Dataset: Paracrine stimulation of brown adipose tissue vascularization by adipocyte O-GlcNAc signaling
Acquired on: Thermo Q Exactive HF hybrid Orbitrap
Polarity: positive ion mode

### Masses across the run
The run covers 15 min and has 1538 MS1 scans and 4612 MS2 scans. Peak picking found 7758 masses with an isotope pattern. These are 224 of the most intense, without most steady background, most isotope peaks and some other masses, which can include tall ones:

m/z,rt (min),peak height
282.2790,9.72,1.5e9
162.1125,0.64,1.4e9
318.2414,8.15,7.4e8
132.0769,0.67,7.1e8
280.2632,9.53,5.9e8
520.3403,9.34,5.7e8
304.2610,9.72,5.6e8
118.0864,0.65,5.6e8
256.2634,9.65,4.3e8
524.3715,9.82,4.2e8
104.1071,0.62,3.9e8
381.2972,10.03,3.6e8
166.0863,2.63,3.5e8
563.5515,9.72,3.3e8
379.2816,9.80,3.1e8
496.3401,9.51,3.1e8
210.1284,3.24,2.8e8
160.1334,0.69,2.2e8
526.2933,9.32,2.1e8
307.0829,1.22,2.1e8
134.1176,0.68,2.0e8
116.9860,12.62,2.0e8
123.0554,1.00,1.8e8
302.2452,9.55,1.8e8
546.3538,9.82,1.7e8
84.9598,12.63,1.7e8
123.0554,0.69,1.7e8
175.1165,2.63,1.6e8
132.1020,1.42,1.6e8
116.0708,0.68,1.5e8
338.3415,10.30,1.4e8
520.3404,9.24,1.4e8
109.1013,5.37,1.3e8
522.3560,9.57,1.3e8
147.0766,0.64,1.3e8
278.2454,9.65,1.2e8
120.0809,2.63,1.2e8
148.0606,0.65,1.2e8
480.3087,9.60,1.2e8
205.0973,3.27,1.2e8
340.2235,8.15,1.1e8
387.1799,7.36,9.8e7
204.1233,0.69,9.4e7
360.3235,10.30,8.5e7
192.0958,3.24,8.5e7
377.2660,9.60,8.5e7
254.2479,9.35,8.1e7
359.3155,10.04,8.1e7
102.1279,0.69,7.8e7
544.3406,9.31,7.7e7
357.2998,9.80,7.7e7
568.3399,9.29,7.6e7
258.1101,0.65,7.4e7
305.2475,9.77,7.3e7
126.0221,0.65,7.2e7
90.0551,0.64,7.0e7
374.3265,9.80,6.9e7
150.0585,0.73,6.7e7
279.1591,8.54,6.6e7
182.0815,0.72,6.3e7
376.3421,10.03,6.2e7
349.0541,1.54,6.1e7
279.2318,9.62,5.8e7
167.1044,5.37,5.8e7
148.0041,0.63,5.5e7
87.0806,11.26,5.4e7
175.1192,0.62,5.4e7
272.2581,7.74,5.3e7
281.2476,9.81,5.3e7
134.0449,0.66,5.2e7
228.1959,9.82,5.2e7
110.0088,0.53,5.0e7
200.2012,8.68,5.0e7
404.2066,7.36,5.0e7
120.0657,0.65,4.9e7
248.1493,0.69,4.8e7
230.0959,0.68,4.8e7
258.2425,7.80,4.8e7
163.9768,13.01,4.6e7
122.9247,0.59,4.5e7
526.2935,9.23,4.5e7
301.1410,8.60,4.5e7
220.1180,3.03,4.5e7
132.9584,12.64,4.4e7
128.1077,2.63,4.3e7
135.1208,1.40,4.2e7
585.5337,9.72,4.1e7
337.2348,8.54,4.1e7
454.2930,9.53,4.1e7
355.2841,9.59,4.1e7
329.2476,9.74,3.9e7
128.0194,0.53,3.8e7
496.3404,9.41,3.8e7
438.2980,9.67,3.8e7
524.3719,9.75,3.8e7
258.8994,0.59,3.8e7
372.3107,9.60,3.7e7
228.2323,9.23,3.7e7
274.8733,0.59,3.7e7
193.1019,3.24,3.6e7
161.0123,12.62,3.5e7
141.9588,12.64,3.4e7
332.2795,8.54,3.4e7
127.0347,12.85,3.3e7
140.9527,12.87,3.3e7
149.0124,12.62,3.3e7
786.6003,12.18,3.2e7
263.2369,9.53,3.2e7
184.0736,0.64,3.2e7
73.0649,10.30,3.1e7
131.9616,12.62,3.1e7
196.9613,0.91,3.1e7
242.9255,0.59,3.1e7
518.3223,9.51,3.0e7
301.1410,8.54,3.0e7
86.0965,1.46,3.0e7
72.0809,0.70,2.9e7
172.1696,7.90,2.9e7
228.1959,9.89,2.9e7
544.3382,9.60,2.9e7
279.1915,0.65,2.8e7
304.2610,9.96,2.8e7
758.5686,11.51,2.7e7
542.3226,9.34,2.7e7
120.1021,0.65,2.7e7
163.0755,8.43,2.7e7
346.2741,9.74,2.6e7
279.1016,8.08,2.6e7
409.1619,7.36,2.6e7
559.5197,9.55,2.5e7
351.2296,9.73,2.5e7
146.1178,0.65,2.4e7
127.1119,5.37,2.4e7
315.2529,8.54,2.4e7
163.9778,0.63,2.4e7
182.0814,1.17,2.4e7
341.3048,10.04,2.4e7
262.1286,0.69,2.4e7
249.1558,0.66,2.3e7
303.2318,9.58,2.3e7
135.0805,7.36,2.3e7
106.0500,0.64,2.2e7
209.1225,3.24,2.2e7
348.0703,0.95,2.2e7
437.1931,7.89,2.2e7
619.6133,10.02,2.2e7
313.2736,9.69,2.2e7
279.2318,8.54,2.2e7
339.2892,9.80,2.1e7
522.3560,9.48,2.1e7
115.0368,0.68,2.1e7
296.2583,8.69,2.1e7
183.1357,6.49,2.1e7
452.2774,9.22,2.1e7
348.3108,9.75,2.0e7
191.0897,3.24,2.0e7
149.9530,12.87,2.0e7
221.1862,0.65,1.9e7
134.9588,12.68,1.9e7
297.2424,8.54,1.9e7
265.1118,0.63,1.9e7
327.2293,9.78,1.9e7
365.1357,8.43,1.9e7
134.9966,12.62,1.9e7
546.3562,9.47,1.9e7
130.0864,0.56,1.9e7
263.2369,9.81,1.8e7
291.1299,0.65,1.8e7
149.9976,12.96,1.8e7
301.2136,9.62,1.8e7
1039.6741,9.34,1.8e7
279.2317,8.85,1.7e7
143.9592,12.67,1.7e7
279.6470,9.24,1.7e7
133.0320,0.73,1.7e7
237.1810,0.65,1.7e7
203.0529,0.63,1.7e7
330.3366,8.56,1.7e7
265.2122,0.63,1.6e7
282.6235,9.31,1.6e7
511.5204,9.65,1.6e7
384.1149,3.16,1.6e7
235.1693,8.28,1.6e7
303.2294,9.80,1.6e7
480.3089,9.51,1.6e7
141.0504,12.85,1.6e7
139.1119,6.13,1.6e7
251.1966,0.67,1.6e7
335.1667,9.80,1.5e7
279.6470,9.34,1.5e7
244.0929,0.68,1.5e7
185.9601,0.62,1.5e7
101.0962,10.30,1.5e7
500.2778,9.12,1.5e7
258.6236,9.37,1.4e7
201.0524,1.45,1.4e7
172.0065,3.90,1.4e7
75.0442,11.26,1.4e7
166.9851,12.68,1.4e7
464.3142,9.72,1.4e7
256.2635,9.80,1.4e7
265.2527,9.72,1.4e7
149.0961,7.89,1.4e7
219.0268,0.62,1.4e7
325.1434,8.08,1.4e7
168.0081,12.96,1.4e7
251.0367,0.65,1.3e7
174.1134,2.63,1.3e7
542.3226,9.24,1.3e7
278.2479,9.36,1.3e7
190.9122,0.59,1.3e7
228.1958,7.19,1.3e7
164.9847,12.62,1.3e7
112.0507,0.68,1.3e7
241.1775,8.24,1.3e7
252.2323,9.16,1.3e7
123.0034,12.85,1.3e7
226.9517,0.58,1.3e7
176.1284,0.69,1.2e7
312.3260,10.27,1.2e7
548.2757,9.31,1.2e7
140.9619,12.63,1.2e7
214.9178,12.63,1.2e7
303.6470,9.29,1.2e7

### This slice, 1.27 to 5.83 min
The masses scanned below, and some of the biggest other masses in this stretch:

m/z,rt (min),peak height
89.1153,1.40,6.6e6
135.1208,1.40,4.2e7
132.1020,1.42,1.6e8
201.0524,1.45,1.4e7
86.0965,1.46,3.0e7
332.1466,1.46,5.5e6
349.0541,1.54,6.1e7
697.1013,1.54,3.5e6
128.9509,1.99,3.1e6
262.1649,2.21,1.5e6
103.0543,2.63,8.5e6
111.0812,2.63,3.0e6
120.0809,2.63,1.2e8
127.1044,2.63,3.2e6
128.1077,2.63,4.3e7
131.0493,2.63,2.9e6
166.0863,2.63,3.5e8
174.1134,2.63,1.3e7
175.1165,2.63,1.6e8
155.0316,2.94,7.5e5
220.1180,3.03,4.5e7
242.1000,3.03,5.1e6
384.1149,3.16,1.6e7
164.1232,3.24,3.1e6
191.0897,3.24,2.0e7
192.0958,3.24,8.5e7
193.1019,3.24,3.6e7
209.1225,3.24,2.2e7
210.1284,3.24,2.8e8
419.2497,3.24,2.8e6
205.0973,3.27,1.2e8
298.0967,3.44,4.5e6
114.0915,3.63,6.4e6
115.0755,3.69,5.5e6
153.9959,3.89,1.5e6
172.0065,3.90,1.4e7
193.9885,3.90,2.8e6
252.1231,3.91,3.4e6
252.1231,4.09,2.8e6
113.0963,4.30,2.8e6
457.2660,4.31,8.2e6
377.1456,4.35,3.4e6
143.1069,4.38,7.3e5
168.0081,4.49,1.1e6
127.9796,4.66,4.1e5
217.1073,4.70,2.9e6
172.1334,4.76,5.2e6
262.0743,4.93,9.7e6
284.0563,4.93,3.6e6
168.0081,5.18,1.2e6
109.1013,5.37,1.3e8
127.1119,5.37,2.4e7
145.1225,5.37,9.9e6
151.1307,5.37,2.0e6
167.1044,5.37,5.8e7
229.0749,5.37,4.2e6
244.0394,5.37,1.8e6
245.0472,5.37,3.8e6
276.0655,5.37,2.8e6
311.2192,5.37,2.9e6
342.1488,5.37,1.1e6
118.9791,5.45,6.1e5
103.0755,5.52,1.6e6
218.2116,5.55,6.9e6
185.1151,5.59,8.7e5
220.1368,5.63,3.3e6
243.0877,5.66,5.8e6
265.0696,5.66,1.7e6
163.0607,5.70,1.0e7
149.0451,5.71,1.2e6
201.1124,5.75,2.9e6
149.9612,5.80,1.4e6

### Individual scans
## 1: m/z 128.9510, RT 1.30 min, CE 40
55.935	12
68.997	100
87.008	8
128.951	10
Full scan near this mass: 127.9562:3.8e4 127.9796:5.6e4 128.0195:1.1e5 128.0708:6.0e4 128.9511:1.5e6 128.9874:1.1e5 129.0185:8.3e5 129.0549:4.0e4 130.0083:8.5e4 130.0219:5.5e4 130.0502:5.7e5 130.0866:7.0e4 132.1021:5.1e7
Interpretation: Reads as inorganic or metal-containing ion. This scan alone may not settle the call. (p = 0.78)

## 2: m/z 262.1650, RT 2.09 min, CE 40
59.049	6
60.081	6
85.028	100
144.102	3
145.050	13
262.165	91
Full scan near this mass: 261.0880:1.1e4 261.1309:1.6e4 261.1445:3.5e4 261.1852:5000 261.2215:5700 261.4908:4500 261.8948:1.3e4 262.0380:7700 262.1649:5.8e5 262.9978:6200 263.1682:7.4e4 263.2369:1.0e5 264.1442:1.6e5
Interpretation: acylcarnitine; CAR 5:0;O; C12H23NO5; [M+H]+.
Fragment ions:
m/z 59.049 C3H7O+
m/z 60.081 C3H10N+
m/z 85.028 C4H5O2+ (loss of C8H19NO3)
m/z 145.050 C6H9O4+ (loss of C6H15NO)
m/z 262.165 precursor

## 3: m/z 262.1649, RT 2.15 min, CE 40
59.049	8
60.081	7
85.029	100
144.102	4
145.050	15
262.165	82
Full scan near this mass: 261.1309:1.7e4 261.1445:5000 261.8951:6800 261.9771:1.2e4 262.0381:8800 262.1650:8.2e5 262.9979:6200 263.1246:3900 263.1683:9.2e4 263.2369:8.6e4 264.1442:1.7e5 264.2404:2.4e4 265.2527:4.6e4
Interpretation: acylcarnitine; CAR 5:0;O; C12H23NO5; [M+H]+.
Fragment ions:
m/z 59.049 C3H7O+
m/z 60.081 C3H10N+
m/z 85.029 C4H5O2+ (loss of C8H19NO3)
m/z 145.050 C6H9O4+ (loss of C6H15NO)
m/z 262.165 precursor

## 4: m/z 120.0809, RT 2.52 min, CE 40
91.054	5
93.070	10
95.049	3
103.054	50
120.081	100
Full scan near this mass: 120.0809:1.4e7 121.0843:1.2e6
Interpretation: The ion is C8H10N+. Possibly formed in the source. (p = 1.00).
Fragment ions:
m/z 91.054 C7H7+ (loss of CH3N)
m/z 93.070 C7H9+ (loss of HCN)
m/z 103.054 C8H7+ (loss of NH3)
m/z 120.081 precursor

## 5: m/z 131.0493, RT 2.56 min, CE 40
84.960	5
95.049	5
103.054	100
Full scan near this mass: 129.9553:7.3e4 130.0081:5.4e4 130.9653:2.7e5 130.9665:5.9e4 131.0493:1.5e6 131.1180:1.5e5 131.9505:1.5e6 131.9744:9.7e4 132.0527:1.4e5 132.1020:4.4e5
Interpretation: The ion is C9H7O+. (p = 1.00).
Fragment ions:
m/z 103.054 C8H7+ (loss of CO)

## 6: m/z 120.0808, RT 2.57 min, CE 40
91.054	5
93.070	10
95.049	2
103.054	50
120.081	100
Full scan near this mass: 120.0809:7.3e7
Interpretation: The ion is C8H10N+. (p = 1.00).
Fragment ions:
m/z 91.054 C7H7+ (loss of CH3N)
m/z 93.070 C7H9+ (loss of HCN)
m/z 103.054 C8H7+ (loss of NH3)
m/z 120.081 precursor

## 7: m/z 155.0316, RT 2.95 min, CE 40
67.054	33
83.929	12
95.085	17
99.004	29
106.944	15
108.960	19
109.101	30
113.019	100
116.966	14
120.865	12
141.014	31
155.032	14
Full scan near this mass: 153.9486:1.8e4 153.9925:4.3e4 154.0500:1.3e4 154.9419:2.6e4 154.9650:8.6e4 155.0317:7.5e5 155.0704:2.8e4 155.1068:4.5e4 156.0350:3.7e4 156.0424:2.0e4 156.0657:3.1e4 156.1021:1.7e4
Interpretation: No annotation.

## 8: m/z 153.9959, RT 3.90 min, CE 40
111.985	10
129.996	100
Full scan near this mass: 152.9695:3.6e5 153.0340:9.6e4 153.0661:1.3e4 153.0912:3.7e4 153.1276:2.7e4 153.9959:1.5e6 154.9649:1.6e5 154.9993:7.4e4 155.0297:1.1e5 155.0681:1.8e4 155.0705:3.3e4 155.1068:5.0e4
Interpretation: The ion is C6H4NO2S+. Another ion of the same compound would help confirm this.

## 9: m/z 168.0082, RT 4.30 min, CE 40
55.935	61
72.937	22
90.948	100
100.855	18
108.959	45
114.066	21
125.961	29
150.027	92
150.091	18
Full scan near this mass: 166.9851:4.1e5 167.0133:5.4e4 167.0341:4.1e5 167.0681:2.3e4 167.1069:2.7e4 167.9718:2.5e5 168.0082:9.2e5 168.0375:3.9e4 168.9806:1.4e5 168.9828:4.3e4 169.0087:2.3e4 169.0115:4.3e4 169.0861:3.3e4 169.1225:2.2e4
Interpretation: Reads as inorganic or metal-containing ion. (p = 0.80)

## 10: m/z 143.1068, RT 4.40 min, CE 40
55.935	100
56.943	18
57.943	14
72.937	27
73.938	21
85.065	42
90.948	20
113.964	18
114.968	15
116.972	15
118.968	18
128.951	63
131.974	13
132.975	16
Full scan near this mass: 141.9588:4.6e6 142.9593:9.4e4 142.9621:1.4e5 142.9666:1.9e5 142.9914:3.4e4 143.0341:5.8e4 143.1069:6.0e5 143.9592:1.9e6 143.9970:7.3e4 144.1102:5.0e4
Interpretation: Best ion formula, uncertain: C8H15O2+. Some main peaks are unassigned, so the spectrum may be mixed. The spectrum may be mixed.

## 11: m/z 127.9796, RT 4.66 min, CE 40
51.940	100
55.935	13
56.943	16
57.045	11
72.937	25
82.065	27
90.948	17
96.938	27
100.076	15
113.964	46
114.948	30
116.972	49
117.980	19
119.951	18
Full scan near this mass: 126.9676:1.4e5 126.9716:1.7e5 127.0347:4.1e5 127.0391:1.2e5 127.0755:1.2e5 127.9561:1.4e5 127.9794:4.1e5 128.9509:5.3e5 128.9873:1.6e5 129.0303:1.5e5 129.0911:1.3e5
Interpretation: Reads as inorganic or metal-containing ion. (p = 0.80) The spectrum may be mixed.

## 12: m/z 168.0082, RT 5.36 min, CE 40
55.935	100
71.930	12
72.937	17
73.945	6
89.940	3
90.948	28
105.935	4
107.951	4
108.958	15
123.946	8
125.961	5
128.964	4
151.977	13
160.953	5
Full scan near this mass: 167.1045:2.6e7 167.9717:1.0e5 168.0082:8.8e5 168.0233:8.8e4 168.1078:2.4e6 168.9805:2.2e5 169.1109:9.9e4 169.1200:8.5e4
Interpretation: Reads as inorganic or metal-containing ion. (p = 0.80) The spectrum may be mixed.

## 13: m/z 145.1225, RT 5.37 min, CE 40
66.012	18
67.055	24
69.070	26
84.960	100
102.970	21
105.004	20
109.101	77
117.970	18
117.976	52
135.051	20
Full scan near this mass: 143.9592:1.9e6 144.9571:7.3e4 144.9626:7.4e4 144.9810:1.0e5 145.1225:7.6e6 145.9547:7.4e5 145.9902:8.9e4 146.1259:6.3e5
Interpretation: Ion C8H17O2+, likely [M+H]+ of C8H16O2; structure open. Some main peaks are unassigned, so the spectrum may be mixed.

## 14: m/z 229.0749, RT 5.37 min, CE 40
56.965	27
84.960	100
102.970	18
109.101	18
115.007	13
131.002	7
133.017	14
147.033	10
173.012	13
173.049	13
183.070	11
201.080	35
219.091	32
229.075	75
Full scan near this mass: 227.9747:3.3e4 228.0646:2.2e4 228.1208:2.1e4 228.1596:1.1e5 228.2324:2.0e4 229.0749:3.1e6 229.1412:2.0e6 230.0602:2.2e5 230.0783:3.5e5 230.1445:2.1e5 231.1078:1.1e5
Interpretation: Reads as calcium adduct ion (CaC9H17O4+). (p = 0.57)

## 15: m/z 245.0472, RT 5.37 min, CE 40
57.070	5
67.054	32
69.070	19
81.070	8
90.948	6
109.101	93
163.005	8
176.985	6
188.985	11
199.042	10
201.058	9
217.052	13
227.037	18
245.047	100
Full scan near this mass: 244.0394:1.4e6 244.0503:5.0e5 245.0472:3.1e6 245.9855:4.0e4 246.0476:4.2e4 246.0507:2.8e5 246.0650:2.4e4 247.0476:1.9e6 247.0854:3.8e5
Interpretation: Precursor loses H2O to 227.037, CO to 217.052, CH2O2 to 199.042, C4H8 to 188.985. Candidate ion formulas, none certain: C10H13O5S+, score 0.28.

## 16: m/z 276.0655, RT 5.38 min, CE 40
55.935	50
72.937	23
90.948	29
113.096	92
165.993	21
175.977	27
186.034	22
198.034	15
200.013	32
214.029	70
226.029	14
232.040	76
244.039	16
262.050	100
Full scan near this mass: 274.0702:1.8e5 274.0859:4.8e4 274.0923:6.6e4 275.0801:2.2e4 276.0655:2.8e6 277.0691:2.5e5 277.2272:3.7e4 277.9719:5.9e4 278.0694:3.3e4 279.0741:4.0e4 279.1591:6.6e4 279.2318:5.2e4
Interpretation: Reads as iron adduct ion (FeC10H20O5+). (p = 0.88)

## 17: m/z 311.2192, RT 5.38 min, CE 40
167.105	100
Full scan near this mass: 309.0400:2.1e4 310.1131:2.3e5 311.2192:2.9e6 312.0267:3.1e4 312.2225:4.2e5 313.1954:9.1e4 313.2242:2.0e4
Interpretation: Elutes with scan 13, and together they fit one molecule, C8H16O2, as [M+H]+ there and [2M+Na]+ here. That would make the ion C16H32NaO4+.
Fragment ions:
m/z 167.105 C8H16NaO2+ (loss of C8H16O2)

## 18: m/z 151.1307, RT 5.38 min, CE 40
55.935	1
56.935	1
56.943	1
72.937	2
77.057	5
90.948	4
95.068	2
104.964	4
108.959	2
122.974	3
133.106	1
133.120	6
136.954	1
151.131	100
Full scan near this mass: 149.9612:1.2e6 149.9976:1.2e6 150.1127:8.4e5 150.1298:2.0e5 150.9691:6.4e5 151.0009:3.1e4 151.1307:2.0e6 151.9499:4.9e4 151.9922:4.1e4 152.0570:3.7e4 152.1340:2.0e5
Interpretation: Precursor loses H2O to 133.120, C4H8 to 95.068.

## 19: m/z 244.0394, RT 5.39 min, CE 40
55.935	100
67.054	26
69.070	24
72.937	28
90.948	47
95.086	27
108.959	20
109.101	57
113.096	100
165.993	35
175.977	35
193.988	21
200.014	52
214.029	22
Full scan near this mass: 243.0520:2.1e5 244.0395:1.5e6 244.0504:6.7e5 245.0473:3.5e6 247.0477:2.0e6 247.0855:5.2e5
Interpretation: Reads as iron adduct ion (FeC9H16O4+). (p = 0.86)

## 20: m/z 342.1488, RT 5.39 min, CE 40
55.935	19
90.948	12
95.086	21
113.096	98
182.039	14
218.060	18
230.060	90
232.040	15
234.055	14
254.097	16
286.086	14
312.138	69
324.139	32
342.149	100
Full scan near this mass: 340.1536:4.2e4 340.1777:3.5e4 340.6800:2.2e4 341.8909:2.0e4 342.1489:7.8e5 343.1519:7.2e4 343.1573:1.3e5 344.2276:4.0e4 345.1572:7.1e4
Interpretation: Best ion formula, uncertain: C15H24N3O4S+. (p = 0.52).
Chance of each structure for C15H23N3O4S [M+H]+:
CC1(C)CC(NC(=O)CNS(=O)(=O)c2ccccc2N)CCO1 (0.16)
not listed (0.84)
Fragment ions:
m/z 95.086 C7H11+
m/z 113.096 C7H13O+
m/z 182.039 C7H8N3OS+ (loss of C8H16O3)
m/z 218.060 C7H12N3O3S+ (loss of C8H12O)
m/z 230.060 C8H12N3O3S+ (loss of C7H12O)
m/z 232.040 C7H10N3O4S+ (loss of C8H14)
m/z 234.055 C7H12N3O4S+ (loss of C8H12)
m/z 254.097 C11H16N3O2S+ (loss of C4H8O2)
m/z 286.086 C11H16N3O4S+ (loss of C4H8)
m/z 312.138 C14H22N3O3S+ (loss of CH2O)
m/z 324.139 C15H22N3O3S+ (loss of H2O)
m/z 342.149 precursor

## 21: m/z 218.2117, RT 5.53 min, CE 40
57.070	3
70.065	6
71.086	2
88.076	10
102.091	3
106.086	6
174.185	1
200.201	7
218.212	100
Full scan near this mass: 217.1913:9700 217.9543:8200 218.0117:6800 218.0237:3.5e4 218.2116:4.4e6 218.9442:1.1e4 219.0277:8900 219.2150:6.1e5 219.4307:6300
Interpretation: Tentatively 2-[2-hydroxyethyl(octyl)amino]ethanol, CCCCCCCCN(CCO)CCO (C12H27NO2, [M+H]+). (p = 0.60). Class: Organonitrogen compounds.
Chance of each structure:
2-[2-hydroxyethyl(octyl)amino]ethanol, CCCCCCCCN(CCO)CCO as [M+H]+ (0.60)
Dodecanoic acid, CCCCCCCCCCCC(=O)O as [M+NH4]+ (0.07)
not listed (0.33)
Fragment ions:
m/z 57.070 C4H9+ (loss of C8H19NO2)
m/z 70.065 C4H8N+
m/z 71.086 C5H11+ (loss of C7H17NO2)
m/z 88.076 C4H10NO+ (loss of C8H18O)
m/z 102.091 C5H12NO+ (loss of C7H16O)
m/z 106.086 C4H12NO2+ (loss of C8H16)
m/z 174.185 C10H24NO+ (loss of C2H4O)
m/z 200.201 C12H26NO+ (loss of H2O)
m/z 218.212 precursor

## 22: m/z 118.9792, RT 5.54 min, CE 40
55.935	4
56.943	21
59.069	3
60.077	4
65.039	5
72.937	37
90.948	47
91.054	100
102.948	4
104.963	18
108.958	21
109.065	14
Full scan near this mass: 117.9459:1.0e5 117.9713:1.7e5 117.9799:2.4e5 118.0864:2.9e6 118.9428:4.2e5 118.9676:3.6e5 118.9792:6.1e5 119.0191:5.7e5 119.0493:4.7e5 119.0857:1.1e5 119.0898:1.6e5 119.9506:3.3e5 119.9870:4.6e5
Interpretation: Reads as inorganic or metal-containing ion. This scan alone may not settle the call. (p = 0.78) The spectrum may be mixed.

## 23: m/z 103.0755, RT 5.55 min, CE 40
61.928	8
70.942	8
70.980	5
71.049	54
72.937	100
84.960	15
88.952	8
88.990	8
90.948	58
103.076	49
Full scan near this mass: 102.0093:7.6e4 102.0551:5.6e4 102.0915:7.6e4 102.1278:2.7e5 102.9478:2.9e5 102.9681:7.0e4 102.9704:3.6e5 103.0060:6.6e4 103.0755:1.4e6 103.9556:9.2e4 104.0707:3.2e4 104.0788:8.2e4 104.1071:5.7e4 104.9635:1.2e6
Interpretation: Ion C5H11O2+, likely [M+H]+ of C5H10O2; structure open. Some main peaks are unassigned, so the spectrum may be mixed.

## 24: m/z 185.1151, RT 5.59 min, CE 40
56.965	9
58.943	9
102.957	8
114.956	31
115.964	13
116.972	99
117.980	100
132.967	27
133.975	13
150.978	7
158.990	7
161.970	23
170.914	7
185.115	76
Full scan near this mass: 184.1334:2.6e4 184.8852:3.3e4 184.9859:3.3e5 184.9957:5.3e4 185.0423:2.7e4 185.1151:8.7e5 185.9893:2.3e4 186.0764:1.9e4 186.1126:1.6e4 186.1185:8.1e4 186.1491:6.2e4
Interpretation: Reads as inorganic or metal-containing ion. (p = 0.80)

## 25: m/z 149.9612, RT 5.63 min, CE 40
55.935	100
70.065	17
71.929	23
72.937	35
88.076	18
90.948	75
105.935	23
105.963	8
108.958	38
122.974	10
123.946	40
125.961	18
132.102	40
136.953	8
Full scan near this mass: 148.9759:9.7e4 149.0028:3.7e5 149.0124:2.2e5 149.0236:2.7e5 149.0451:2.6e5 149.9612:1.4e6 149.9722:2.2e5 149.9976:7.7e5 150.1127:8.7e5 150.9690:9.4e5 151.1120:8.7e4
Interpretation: Reads as inorganic or metal-containing ion. (p = 0.80) The spectrum may be mixed.

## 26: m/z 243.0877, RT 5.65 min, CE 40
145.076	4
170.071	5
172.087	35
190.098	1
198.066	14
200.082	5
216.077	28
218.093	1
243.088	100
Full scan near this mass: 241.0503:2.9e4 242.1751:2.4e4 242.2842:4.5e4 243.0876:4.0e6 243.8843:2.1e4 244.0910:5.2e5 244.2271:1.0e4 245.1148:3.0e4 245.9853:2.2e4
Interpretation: Neutral formula C12H10N4O2 ([M+H]+); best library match lumichrome, SMILES Cc1cc2nc3nc(O)nc(O)c3nc2cc1C. Isomers are not excluded. Compound class: Organoheterocyclic compounds > Pteridines and derivatives.
Fragment ions:
m/z 145.076 C9H9N2+ (loss of C3H2N2O2)
m/z 170.071 C10H8N3+ (loss of C2H3NO2)
m/z 172.087 C10H10N3+ (loss of C2HNO2)
m/z 198.066 C11H8N3O+ (loss of CH3NO)
m/z 200.082 C11H10N3O+ (loss of HNCO)
m/z 216.077 C11H10N3O2+ (loss of HCN)
m/z 243.088 precursor

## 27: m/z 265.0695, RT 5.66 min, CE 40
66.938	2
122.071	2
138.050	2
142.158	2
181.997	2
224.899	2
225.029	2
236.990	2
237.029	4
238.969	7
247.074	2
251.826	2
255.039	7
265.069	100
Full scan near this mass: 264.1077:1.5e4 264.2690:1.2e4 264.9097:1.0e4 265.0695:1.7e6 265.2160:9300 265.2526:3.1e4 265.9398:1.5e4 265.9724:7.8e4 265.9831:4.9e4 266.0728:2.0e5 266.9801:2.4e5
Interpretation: Appears at about the same time as scan 26, and the two masses fit one molecule, C12H10N4O2, as [M+H]+ there and [M+Na]+ here. The ion is then C12H10N4NaO2+.

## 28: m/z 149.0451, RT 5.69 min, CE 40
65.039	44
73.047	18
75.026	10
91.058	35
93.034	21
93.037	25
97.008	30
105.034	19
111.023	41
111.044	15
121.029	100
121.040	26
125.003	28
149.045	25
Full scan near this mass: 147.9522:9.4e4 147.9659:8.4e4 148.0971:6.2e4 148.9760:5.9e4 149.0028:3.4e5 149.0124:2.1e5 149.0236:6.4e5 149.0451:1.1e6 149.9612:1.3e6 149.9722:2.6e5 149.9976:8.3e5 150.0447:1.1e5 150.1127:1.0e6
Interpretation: Not annotated. The spectrum may be mixed.

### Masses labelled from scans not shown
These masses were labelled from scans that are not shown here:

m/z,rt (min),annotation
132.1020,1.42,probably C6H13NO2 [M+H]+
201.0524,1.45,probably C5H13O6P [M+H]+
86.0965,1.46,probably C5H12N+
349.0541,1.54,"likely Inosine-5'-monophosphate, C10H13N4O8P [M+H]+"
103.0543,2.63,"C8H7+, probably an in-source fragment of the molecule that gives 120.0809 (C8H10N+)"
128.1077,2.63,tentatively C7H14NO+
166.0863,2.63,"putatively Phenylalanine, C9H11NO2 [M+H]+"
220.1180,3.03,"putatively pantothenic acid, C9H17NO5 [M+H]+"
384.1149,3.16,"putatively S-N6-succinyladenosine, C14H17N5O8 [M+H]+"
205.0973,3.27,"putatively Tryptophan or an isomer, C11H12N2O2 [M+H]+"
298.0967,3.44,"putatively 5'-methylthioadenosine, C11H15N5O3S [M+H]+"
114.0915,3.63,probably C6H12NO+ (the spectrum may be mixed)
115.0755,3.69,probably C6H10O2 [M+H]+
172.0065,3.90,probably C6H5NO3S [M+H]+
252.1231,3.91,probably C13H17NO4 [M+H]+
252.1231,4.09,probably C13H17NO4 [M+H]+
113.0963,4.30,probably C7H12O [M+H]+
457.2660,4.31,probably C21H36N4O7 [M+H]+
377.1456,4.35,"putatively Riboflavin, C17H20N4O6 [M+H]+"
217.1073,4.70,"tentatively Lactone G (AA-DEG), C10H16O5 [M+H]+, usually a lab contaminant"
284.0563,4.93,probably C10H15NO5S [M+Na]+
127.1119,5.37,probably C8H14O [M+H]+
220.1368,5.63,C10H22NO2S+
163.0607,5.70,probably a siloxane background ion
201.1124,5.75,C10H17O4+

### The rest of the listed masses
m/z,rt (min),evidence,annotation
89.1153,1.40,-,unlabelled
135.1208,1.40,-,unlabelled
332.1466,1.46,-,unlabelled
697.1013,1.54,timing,probably [2M+H]+ of the molecule that gives 349.0541 (likely Inosine-5'-monophosphate)
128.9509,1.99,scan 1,probably an inorganic or metal-containing ion
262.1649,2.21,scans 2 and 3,"CAR 5:0;O, C12H23NO5 [M+H]+"
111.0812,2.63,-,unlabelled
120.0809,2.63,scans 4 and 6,C8H10N+
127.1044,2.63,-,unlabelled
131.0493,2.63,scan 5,C9H7O+
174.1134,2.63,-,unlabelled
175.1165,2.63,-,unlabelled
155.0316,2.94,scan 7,unlabelled
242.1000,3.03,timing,probably [M+Na]+ of the molecule that gives 220.1180 (putatively pantothenic acid)
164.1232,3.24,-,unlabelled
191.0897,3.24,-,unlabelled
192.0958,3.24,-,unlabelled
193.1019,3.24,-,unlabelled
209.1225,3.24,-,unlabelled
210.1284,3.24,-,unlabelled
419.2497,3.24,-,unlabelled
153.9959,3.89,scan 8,probably C6H4NO2S+
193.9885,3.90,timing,probably [M+Na]+ of the molecule that gives 172.0065 (C6H5NO3S)
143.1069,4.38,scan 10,tentatively C8H15O2+ (the spectrum may be mixed)
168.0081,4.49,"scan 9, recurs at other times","probably an inorganic or metal-containing ion (perhaps background, or a peak's tail)"
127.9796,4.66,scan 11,probably an inorganic or metal-containing ion
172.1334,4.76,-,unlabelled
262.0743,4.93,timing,probably [M+H]+ of the molecule that gives 284.0563 (C10H15NO5S)
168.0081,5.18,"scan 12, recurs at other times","probably an inorganic or metal-containing ion (perhaps background, or a peak's tail)"
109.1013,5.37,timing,probably [M+H-2H2O]+ of the molecule that gives 145.1225 (C8H16O2)
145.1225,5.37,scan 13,probably C8H16O2 [M+H]+ (the spectrum may be mixed)
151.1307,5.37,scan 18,unlabelled
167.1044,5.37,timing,probably [M+Na]+ of the molecule that gives 145.1225 (C8H16O2)
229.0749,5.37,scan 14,probably a calcium adduct ion
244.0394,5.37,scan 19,probably an iron adduct ion
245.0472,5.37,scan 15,unlabelled
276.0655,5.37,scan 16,probably an iron adduct ion
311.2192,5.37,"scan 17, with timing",probably [2M+Na]+ of the molecule that gives 145.1225 (C8H16O2)
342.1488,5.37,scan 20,tentatively C15H24N3O4S+
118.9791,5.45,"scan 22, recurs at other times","probably an inorganic or metal-containing ion (perhaps background, or a peak's tail)"
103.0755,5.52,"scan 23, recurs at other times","probably C5H10O2 [M+H]+ (the spectrum may be mixed) (perhaps background, or a peak's tail)"
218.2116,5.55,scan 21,"tentatively 2-[2-hydroxyethyl(octyl)amino]ethanol, C12H27NO2 [M+H]+, usually a lab contaminant"
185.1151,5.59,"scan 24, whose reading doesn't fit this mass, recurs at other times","unlabelled (perhaps background, or a peak's tail)"
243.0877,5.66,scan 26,"putatively lumichrome, C12H10N4O2 [M+H]+"
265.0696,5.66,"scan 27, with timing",probably [M+Na]+ of the molecule that gives 243.0877 (putatively lumichrome)
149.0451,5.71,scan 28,unlabelled
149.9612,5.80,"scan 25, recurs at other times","probably an inorganic or metal-containing ion (perhaps background, or a peak's tail)"

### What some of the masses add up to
- At 1.54 min, 2 masses probably come from one molecule, likely Inosine-5'-monophosphate (C10H13N4O8P): 349.0541 [M+H]+ and 697.1013 [2M+H]+.
- At 3.03 min, 2 masses probably come from one molecule, putatively pantothenic acid (C9H17NO5): 220.1180 [M+H]+ and 242.1000 [M+Na]+.
- At 3.90 min, 2 masses probably come from one molecule, C6H5NO3S: 172.0065 [M+H]+ and 193.9885 [M+Na]+.
- At 4.93 min, 2 masses probably come from one molecule, C10H15NO5S: 284.0563 [M+Na]+ and 262.0743 [M+H]+.
- At 5.37 min, 4 masses probably come from one molecule, C8H16O2: 145.1225 [M+H]+, 167.1044 [M+Na]+, 109.1013 [M+H-2H2O]+ and 311.2192 [2M+Na]+.
- At 5.66 min, 2 masses probably come from one molecule, putatively lumichrome (C12H10N4O2): 243.0877 [M+H]+ and 265.0696 [M+Na]+.